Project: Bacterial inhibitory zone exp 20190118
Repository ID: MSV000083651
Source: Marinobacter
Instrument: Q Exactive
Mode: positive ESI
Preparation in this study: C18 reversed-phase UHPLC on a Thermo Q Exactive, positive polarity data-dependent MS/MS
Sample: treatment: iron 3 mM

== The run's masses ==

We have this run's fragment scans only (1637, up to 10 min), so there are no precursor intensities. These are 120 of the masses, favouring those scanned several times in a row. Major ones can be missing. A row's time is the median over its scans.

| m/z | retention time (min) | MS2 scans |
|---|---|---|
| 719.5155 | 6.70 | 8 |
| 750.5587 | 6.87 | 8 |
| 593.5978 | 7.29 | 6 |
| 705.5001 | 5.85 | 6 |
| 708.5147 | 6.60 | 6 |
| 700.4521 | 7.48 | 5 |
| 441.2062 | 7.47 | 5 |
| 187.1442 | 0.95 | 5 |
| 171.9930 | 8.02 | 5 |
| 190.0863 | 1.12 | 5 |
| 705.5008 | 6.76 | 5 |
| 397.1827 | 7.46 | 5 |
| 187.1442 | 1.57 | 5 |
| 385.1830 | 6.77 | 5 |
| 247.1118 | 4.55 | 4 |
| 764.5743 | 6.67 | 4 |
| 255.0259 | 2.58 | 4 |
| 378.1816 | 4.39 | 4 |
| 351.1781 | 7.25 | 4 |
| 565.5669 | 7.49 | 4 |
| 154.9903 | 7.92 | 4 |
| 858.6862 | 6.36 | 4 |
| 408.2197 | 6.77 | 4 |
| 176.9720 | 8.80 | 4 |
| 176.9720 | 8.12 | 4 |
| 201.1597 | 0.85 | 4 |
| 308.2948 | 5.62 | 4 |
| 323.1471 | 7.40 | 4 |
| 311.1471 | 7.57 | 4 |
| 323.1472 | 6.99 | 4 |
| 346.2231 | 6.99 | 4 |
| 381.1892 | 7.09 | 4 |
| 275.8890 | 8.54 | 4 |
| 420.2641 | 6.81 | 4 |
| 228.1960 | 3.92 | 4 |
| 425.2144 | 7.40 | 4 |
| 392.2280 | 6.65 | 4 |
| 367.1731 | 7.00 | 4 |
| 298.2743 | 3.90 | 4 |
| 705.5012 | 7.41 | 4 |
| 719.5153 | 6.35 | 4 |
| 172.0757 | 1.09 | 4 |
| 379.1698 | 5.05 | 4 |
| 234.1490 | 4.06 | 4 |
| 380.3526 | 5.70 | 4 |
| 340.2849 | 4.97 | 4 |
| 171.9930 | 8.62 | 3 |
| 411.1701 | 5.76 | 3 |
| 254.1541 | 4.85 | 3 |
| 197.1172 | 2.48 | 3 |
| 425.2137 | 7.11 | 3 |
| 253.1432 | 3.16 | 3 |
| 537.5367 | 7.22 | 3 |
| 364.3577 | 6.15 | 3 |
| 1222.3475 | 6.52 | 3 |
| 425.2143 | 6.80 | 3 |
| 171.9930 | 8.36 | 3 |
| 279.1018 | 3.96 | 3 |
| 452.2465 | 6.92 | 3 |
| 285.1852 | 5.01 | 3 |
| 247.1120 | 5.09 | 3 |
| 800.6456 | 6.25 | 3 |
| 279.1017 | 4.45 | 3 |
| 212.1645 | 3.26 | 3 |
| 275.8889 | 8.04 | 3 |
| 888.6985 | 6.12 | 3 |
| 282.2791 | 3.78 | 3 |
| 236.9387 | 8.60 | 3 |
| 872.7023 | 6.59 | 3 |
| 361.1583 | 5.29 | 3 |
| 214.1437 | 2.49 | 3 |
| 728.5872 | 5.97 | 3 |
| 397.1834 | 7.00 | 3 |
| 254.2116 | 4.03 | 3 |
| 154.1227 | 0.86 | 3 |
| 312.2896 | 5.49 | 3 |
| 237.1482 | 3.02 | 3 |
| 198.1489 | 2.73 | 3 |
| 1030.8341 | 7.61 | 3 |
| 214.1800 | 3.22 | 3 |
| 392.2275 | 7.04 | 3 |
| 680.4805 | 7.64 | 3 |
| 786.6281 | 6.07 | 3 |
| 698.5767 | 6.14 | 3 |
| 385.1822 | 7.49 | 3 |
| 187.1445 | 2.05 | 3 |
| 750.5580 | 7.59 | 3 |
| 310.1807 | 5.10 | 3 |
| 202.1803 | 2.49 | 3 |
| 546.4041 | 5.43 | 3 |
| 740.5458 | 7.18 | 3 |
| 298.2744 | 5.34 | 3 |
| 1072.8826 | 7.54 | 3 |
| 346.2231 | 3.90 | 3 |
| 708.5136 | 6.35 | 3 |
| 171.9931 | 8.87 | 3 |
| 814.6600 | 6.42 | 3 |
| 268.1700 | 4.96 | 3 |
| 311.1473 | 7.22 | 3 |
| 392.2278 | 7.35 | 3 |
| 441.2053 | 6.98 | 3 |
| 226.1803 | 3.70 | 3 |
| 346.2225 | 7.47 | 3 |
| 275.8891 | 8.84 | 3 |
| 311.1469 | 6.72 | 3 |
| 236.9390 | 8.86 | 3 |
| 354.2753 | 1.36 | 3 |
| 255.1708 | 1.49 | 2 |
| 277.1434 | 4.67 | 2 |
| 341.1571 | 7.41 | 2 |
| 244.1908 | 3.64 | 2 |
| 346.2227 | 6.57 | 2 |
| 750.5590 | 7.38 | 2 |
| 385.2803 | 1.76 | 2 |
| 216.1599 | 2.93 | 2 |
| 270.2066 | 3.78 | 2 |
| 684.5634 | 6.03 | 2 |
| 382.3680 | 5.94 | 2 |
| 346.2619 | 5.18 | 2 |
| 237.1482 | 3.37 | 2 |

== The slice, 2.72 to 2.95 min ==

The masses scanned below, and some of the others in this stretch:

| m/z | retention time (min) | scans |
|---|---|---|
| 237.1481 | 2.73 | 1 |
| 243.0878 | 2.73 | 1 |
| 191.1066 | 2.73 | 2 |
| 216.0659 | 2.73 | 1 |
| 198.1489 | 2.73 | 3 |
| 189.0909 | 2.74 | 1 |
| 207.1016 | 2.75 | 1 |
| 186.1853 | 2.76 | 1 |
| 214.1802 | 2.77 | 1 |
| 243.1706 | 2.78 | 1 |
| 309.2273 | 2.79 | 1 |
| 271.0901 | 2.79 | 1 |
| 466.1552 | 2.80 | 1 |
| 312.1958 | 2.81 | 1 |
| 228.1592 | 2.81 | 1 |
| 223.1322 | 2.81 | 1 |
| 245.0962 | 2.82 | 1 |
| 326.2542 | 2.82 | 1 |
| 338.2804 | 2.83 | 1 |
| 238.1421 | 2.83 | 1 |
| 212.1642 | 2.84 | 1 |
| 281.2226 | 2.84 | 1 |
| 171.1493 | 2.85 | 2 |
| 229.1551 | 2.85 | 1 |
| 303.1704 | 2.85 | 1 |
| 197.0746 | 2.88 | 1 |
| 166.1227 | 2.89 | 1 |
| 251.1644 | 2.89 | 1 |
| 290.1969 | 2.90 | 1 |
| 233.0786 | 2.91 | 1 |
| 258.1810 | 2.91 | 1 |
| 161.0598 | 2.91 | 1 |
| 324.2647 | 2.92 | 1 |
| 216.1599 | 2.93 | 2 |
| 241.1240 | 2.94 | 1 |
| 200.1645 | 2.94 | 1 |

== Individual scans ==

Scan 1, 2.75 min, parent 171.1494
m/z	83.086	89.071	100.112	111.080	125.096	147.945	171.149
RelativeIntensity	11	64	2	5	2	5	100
C9H19N2O+; most likely C9H18N2O as [M+H]+. No structure assigned. Estimated probability 0.91.
Peak assignments:
  83.086 C6H11+ (loss of C3H8N2O)
  89.071 C3H9N2O+ (loss of C6H10)
  111.080 C7H11O+ (loss of C2H8N2)
  171.149 precursor
Structure candidates for C9H18N2O [M+H]+, most likely first:
  2-amino-N-cyclohexylpropanamide, CC(N)C(=O)NC1CCCCC1: 0.08
  2-(methylamino)-N-(1-methylcyclopentyl)acetamide, CNCC(=O)NC1(C)CCCC1: 0.04
  1-Cyclohexyl-3-ethylurea, CCNC(=O)NC1CCCCC1: 0.04
  none of these: 0.84

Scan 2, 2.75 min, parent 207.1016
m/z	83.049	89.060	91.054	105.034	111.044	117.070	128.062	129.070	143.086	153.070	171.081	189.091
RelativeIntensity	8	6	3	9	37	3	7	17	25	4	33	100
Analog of Butylidenephthalide (CCCC=C1OC(=O)c2ccccc21); mass difference +18.0106, +H2O. Ion formula C12H15O3+. The link is tentative.
Peak assignments:
  91.054 C7H7+
  117.070 C9H9+ (loss of C3H6O3)
  129.070 C10H9+ (loss of C2H6O3)
  143.086 C11H11+ (loss of CH2O2 + H2O)
  153.070 C12H9+ (loss of 3 H2O)
  171.081 C12H11O+ (loss of 2 H2O)
  189.091 C12H13O2+ (loss of H2O)

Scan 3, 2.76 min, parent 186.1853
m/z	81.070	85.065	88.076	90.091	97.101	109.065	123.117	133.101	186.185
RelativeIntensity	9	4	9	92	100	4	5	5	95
C11H24NO+; most likely C11H23NO as [M+H]+. No structure assigned. Estimated probability 0.80.
Peak assignments:
  81.070 C6H9+
  85.065 C5H9O+
  88.076 C4H10NO+ (loss of C7H14)
  90.091 C4H12NO+ (loss of C7H12)
  97.101 C7H13+ (loss of C4H11NO)
  123.117 C9H15+
  186.185 precursor

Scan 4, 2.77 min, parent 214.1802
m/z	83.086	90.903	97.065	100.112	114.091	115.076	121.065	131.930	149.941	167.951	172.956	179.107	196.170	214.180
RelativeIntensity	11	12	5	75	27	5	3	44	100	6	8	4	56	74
C12H24NO2+; most likely C12H23NO2 as [M+H]+. No structure assigned. Estimated probability 0.90.
Peak assignments:
  83.086 C6H11+
  97.065 C6H9O+
  100.112 C6H14N+
  114.091 C6H12NO+
  115.076 C6H11O2+ (loss of C6H13N)
  196.170 C12H22NO+ (loss of H2O)
  214.180 precursor
Structure candidates for C12H23NO2 [M+H]+, most likely first:
  N-cyclohexyl-6-hydroxyhexanamide, O=C(CCCCCO)NC1CCCCC1 (in silico): 0.17
  none of these: 0.83

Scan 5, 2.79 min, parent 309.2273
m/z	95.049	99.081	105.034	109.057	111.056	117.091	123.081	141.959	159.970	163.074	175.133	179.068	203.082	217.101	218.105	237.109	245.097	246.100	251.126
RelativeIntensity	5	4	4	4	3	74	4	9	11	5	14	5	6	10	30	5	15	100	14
C15H33O6+; most likely C15H32O6 as [M+H]+. No structure assigned. Much of the strong signal is not assigned to this ion.

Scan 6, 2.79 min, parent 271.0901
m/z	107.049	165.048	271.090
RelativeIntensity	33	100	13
C15H15N2OS+; most likely C15H14N2OS as [M+H]+. No structure assigned. Estimated probability 1.00.
Peak assignments:
  107.049 C7H7O+
  165.048 C8H9N2S+
  271.090 precursor

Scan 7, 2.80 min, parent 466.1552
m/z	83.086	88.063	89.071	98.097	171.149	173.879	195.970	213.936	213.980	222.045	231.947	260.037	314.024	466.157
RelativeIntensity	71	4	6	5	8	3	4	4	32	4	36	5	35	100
Fragments with one fitting formula: 98.097 C6H12N+, 89.071 C3H9N2O+, 83.086 C6H11+.

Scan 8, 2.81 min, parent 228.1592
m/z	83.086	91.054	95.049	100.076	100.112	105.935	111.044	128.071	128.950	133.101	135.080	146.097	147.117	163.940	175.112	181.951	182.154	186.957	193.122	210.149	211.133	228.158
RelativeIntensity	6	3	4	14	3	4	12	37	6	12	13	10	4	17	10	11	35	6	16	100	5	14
C12H22NO3+; most likely C12H21NO3 as [M+H]+. No structure assigned. Estimated probability 0.99.
Peak assignments:
  83.086 C6H11+
  100.076 C5H10NO+
  111.044 C6H7O2+
  128.071 C6H10NO2+
  133.101 C10H13+
  135.080 C9H11O+
  146.097 C10H12N+
  175.112 C12H15O+ (loss of 2 H2O + NH3)
  182.154 C11H20NO+ (loss of CH2O2)
  193.122 C12H17O2+ (loss of H2O + NH3)
  210.149 C12H20NO2+ (loss of H2O)
  211.133 C12H19O3+ (loss of NH3)
  228.158 precursor
Structure candidates for C12H21NO3 [M+H]+, most likely first:
  6-(cyclohexylamino)-6-oxohexanoic acid, O=C(O)CCCCC(=O)NC1CCCCC1: 0.10
  none of these: 0.90

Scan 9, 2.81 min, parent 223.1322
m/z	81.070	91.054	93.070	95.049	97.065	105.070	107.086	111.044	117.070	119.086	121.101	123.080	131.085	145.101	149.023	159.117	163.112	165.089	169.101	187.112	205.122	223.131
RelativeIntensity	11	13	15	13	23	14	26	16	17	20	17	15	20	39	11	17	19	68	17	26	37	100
Neutral losses: H2O to 205.122, 2 H2O to 187.112, 3 H2O to 169.101, C2H4O2 to 163.112. Fragments with one fitting formula: 159.117 C12H15+, 145.101 C11H13+, 131.085 C10H11+, 121.101 C9H13+, 119.086 C9H11+, 117.070 C9H9+, 107.086 C8H11+, 105.070 C8H9+, 93.070 C7H9+, 91.054 C7H7+, 81.070 C6H9+.

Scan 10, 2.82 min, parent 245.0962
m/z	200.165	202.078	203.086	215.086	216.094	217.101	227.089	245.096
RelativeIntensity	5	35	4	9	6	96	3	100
Ion formula C18H13O+; adduct and structure open. Estimated probability 1.00.
Peak assignments:
  202.078 C16H10+•
  215.086 C17H11+ (loss of CH2O)
  217.101 C17H13+ (loss of CO)
  245.096 precursor

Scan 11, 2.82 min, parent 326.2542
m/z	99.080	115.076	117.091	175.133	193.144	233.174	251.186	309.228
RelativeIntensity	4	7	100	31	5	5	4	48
Comes out with scan 5, and together they fit one molecule, C15H32O6, as [M+H]+ there and [M+NH4]+ here. Tentatively PPG (5), CC(O)COC(C)COC(C)COC(C)COC(C)CO or a related isomer (C15H32O6, [M+NH4]+). Estimated probability 0.57. Class: Organooxygen compounds.
Peak assignments:
  115.076 C6H11O2+
  117.091 C6H13O2+
  175.133 C9H19O3+
  193.144 C9H21O4+
  233.174 C12H25O4+
  309.228 C15H33O6+ (loss of NH3)
Structure candidates for C15H32O6 [M+NH4]+, most likely first:
  PPG (5), CC(O)COC(C)COC(C)COC(C)COC(C)CO: 0.33
  OCCCOCCCOCCCOCCCOCCCO: 0.22
  CC(O)COCC(C)OCC(C)OCC(C)OCC(C)O (in silico): 0.06
  CC(O)COC(C)COCC(C)OCC(C)OCC(C)O: 0.04
  CC(O)COCC(C)OC(C)COCC(C)OC(C)CO: 0.03
  none of these: 0.32

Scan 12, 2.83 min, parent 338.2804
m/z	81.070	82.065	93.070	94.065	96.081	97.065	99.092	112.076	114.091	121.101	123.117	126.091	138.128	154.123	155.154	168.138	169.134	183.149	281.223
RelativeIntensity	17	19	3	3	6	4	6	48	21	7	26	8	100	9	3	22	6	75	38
C19H36N3O2+; most likely C19H35N3O2 as [M+H]+. No structure assigned. Estimated probability 0.85.
Peak assignments:
  81.070 C6H9+
  82.065 C5H8N+
  96.081 C6H10N+
  99.092 C5H11N2+
  112.076 C6H10NO+
  114.091 C6H12NO+
  121.101 C9H13+
  123.117 C9H15+
  126.091 C7H12NO+
  138.128 C9H16N+
  154.123 C9H16NO+
  168.138 C10H18NO+
  169.134 C9H17N2O+
  183.149 C10H19N2O+
  281.223 C16H29N2O2+ (loss of C3H7N)

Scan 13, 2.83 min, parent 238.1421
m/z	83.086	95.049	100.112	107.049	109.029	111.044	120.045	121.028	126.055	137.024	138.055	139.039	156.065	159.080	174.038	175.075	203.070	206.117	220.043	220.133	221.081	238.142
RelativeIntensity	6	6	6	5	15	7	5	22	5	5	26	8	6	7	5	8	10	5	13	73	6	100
Ion formula C11H21NNaO3+; adduct and structure open. Another ion of the same compound would help confirm this.

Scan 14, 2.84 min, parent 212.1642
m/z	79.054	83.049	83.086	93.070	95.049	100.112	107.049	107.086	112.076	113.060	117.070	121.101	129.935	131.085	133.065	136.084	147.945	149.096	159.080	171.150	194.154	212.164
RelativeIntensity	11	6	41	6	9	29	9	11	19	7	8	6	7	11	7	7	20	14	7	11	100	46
Ion formula C12H22NO2+; adduct and structure open. Estimated probability 1.00.
Peak assignments:
  79.054 C6H7+
  83.049 C5H7O+
  83.086 C6H11+
  93.070 C7H9+
  95.049 C6H7O+
  100.112 C6H14N+
  107.049 C7H7O+
  107.086 C8H11+
  112.076 C6H10NO+
  113.060 C6H9O2+ (loss of C6H13N)
  117.070 C9H9+
  121.101 C9H13+ (loss of C3H9NO2)
  131.085 C10H11+
  149.096 C10H13O+
  194.154 C12H20NO+ (loss of H2O)
  212.164 precursor

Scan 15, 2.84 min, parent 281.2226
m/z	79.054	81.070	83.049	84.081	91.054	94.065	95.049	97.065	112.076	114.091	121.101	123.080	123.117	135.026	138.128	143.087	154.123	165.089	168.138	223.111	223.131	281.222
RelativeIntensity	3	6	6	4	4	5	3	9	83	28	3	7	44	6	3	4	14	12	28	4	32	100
Ion formula C16H29N2O2+; adduct and structure open. Estimated probability 0.91.
Peak assignments:
  81.070 C6H9+
  83.049 C5H7O+
  84.081 C5H10N+
  91.054 C7H7+
  94.065 C6H8N+
  95.049 C6H7O+
  97.065 C6H9O+
  112.076 C6H10NO+
  114.091 C6H12NO+
  123.117 C9H15+
  143.087 C11H11+
  154.123 C9H16NO+
  168.138 C10H18NO+
  281.222 precursor

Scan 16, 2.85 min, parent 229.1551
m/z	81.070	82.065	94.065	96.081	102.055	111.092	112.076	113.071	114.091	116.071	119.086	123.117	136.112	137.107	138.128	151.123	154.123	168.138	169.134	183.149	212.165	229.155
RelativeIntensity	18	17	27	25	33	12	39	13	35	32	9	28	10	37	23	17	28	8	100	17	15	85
C11H21N2O3+; most likely C11H20N2O3 as [M+H]+. No structure assigned. Estimated probability 0.82.
Peak assignments:
  81.070 C6H9+
  82.065 C5H8N+
  94.065 C6H8N+
  96.081 C6H10N+
  102.055 C4H8NO2+
  111.092 C6H11N2+
  112.076 C6H10NO+
  113.071 C5H9N2O+
  114.091 C6H12NO+
  116.071 C5H10NO2+
  119.086 C9H11+
  123.117 C9H15+
  136.112 C9H14N+ (loss of C2H7NO3)
  137.107 C8H13N2+ (loss of C3H8O3)
  138.128 C9H16N+ (loss of C2H5NO3)
  151.123 C9H15N2+ (loss of C2H6O3)
  154.123 C9H16NO+ (loss of C2H5NO2)
  168.138 C10H18NO+ (loss of CH3NO2)
  169.134 C9H17N2O+ (loss of C2H4O2)
  183.149 C10H19N2O+ (loss of CH2O2)
  229.155 precursor

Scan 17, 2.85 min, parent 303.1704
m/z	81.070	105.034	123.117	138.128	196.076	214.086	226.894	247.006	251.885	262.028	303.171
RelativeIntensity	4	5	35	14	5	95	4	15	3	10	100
C17H23N2O3+; most likely C17H22N2O3 as [M+H]+. No structure assigned. Estimated probability 0.83.
Peak assignments:
  81.070 C6H9+
  105.034 C7H5O+
  123.117 C9H15+
  138.128 C9H16N+
  214.086 C13H12NO2+ (loss of C4H11NO)
  303.171 precursor
Structure candidates for C17H22N2O3 [M+H]+, most likely first:
  CC1(C)CC(N2C(=O)c3ccccc3C2=O)CC(C)(C)N1O: 0.29
  none of these: 0.71

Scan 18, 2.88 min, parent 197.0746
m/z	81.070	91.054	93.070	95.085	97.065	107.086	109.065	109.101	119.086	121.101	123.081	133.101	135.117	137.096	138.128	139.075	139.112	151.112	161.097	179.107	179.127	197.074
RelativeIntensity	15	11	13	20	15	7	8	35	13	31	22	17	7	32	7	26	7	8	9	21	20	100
Tentative composition C9H13N2OS+. Estimated probability 0.53.
Peak assignments:
  81.070 C6H9+
  91.054 C7H7+
  93.070 C7H9+
  95.085 C7H11+
  97.065 C6H9O+
  107.086 C8H11+ (loss of CH2N2OS)
  109.065 C7H9O+ (loss of C2H4N2S)
  109.101 C8H13+ (loss of CN2OS)
  119.086 C9H11+ (loss of H2N2OS)
  121.101 C9H13+ (loss of N2OS)
  137.096 C9H13O+ (loss of N2S)
  197.074 precursor

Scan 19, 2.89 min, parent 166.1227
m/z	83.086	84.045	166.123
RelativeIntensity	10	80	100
Ion formula C10H16NO+; adduct and structure open. Estimated probability 0.98.
Peak assignments:
  83.086 C6H11+ (loss of C4H5NO)
  84.045 C4H6NO+ (loss of C6H10)
  166.123 precursor

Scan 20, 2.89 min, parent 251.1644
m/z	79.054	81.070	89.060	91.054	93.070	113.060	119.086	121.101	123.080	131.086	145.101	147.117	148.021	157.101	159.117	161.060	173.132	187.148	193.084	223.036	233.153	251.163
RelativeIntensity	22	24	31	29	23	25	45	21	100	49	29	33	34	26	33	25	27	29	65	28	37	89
C15H23O3+; most likely C15H22O3 as [M+H]+. No structure assigned. Estimated probability 0.86.
Peak assignments:
  79.054 C6H7+
  81.070 C6H9+
  91.054 C7H7+
  93.070 C7H9+
  113.060 C6H9O2+
  119.086 C9H11+
  121.101 C9H13+
  131.086 C10H11+
  145.101 C11H13+
  147.117 C11H15+
  157.101 C12H13+
  159.117 C12H15+ (loss of C3H8O3)
  173.132 C13H17+ (loss of C2H6O3)
  187.148 C14H19+ (loss of CH2O2 + H2O)
  233.153 C15H21O2+ (loss of H2O)
  251.163 precursor

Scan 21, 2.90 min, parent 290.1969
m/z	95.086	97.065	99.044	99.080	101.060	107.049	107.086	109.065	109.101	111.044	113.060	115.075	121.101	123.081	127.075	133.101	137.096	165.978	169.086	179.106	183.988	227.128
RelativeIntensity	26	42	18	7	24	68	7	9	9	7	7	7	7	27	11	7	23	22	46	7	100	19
Tentative composition C14H28NO5+. Another ion of the same compound would help confirm this. Estimated probability 0.85.
Peak assignments:
  95.086 C7H11+
  97.065 C6H9O+
  99.044 C5H7O2+
  99.080 C6H11O+
  101.060 C5H9O2+
  107.049 C7H7O+
  107.086 C8H11+
  109.065 C7H9O+
  109.101 C8H13+
  111.044 C6H7O2+
  113.060 C6H9O2+
  115.075 C6H11O2+
  121.101 C9H13+
  127.075 C7H11O2+
  133.101 C10H13+
  137.096 C9H13O+
  179.106 C11H15O2+
  227.128 C12H19O4+

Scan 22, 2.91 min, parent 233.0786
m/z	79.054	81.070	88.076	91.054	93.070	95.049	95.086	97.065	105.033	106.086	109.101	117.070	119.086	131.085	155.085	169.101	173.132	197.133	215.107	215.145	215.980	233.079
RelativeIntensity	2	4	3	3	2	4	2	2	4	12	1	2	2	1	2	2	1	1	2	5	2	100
Tentative composition C11H14NaO4+. Estimated probability 0.66.
Peak assignments:
  79.054 C6H7+
  81.070 C6H9+
  91.054 C7H7+
  93.070 C7H9+
  95.049 C6H7O+
  95.086 C7H11+
  97.065 C6H9O+
  105.033 C7H5O+
  109.101 C8H13+
  117.070 C9H9+
  119.086 C9H11+
  131.085 C10H11+
  233.079 precursor
Structure candidates for C11H14O4 [M+Na]+, most likely first:
  Dimethyl carbate, COC(=O)C1C2C=CC(C2)C1C(=O)OC: 0.50
  none of these: 0.50

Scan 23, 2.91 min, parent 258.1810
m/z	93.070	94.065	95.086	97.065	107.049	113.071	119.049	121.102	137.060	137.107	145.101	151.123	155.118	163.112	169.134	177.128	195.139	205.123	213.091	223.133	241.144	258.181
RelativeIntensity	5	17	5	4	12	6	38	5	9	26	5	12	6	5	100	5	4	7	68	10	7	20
Fragments with one fitting formula: 151.123 C9H15N2+, 137.107 C8H13N2+, 113.071 C5H9N2O+, 107.049 C7H7O+, 94.065 C6H8N+.

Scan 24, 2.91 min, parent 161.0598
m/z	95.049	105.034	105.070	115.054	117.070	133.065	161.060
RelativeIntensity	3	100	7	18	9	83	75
Ion formula C10H9O2+; adduct and structure open. Estimated probability 1.00.
Peak assignments:
  105.034 C7H5O+ (loss of C3H4O)
  105.070 C8H9+ (loss of C2O2)
  115.054 C9H7+ (loss of CH2O2)
  117.070 C9H9+ (loss of CO2)
  133.065 C9H9O+ (loss of CO)
  161.060 precursor

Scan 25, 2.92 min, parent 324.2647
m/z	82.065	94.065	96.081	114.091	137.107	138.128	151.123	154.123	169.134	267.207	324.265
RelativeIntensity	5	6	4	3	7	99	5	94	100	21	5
Tentative composition C18H34N3O2+. Estimated probability 0.62.
Peak assignments:
  82.065 C5H8N+
  94.065 C6H8N+
  137.107 C8H13N2+
  138.128 C9H16N+
  151.123 C9H15N2+
  154.123 C9H16NO+
  169.134 C9H17N2O+
  267.207 C15H27N2O2+ (loss of C3H7N)
  324.265 precursor

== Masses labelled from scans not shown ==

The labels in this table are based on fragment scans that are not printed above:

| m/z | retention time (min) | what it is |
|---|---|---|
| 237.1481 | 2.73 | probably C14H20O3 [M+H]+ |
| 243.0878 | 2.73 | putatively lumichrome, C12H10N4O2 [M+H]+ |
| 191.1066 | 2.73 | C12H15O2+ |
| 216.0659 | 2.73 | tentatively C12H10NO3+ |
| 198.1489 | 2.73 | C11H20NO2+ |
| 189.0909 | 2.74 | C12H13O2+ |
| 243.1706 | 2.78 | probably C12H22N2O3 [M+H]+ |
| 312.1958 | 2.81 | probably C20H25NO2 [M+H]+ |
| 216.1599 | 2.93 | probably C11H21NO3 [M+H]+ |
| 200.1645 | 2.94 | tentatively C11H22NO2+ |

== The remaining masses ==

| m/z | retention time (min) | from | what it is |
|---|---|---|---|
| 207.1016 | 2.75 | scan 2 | C12H15O3+ |
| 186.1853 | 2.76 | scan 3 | probably C11H23NO [M+H]+ |
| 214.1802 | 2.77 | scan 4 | probably C12H23NO2 [M+H]+ |
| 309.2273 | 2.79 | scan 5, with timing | probably [M+H]+ of the molecule that gives 326.2542 (tentatively PPG (5) or an isomer), usually a lab contaminant |
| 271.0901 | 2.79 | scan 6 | probably C15H14N2OS [M+H]+ |
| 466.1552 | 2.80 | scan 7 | not assigned |
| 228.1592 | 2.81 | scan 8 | probably C12H21NO3 [M+H]+ |
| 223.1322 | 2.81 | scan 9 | not assigned |
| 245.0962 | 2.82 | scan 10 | C18H13O+ |
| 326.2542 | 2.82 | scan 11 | tentatively PPG (5) or an isomer, C15H32O6 [M+NH4]+, usually a lab contaminant |
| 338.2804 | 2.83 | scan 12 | probably C19H35N3O2 [M+H]+ |
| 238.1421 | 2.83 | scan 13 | probably C11H21NNaO3+ |
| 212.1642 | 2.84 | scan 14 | C12H22NO2+ |
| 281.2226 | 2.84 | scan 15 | C16H29N2O2+ |
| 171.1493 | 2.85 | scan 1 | probably C9H18N2O [M+H]+ |
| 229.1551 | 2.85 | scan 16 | probably C11H20N2O3 [M+H]+ |
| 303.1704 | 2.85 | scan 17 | probably C17H22N2O3 [M+H]+ |
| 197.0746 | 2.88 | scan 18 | tentatively C9H13N2OS+ |
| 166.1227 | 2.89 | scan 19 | C10H16NO+ |
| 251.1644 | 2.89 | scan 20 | probably C15H22O3 [M+H]+ |
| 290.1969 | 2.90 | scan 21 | tentatively C14H28NO5+ |
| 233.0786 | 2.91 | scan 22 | tentatively C11H14NaO4+ |
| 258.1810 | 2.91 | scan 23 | not assigned |
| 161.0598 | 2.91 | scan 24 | C10H9O2+ |
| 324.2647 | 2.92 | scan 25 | tentatively C18H34N3O2+ |
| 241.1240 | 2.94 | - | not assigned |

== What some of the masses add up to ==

- At 2.82 min, 2 masses probably come from one molecule, tentatively PPG (5) or an isomer (C15H32O6), usually a lab contaminant: 326.2542 [M+NH4]+ and 309.2273 [M+H]+.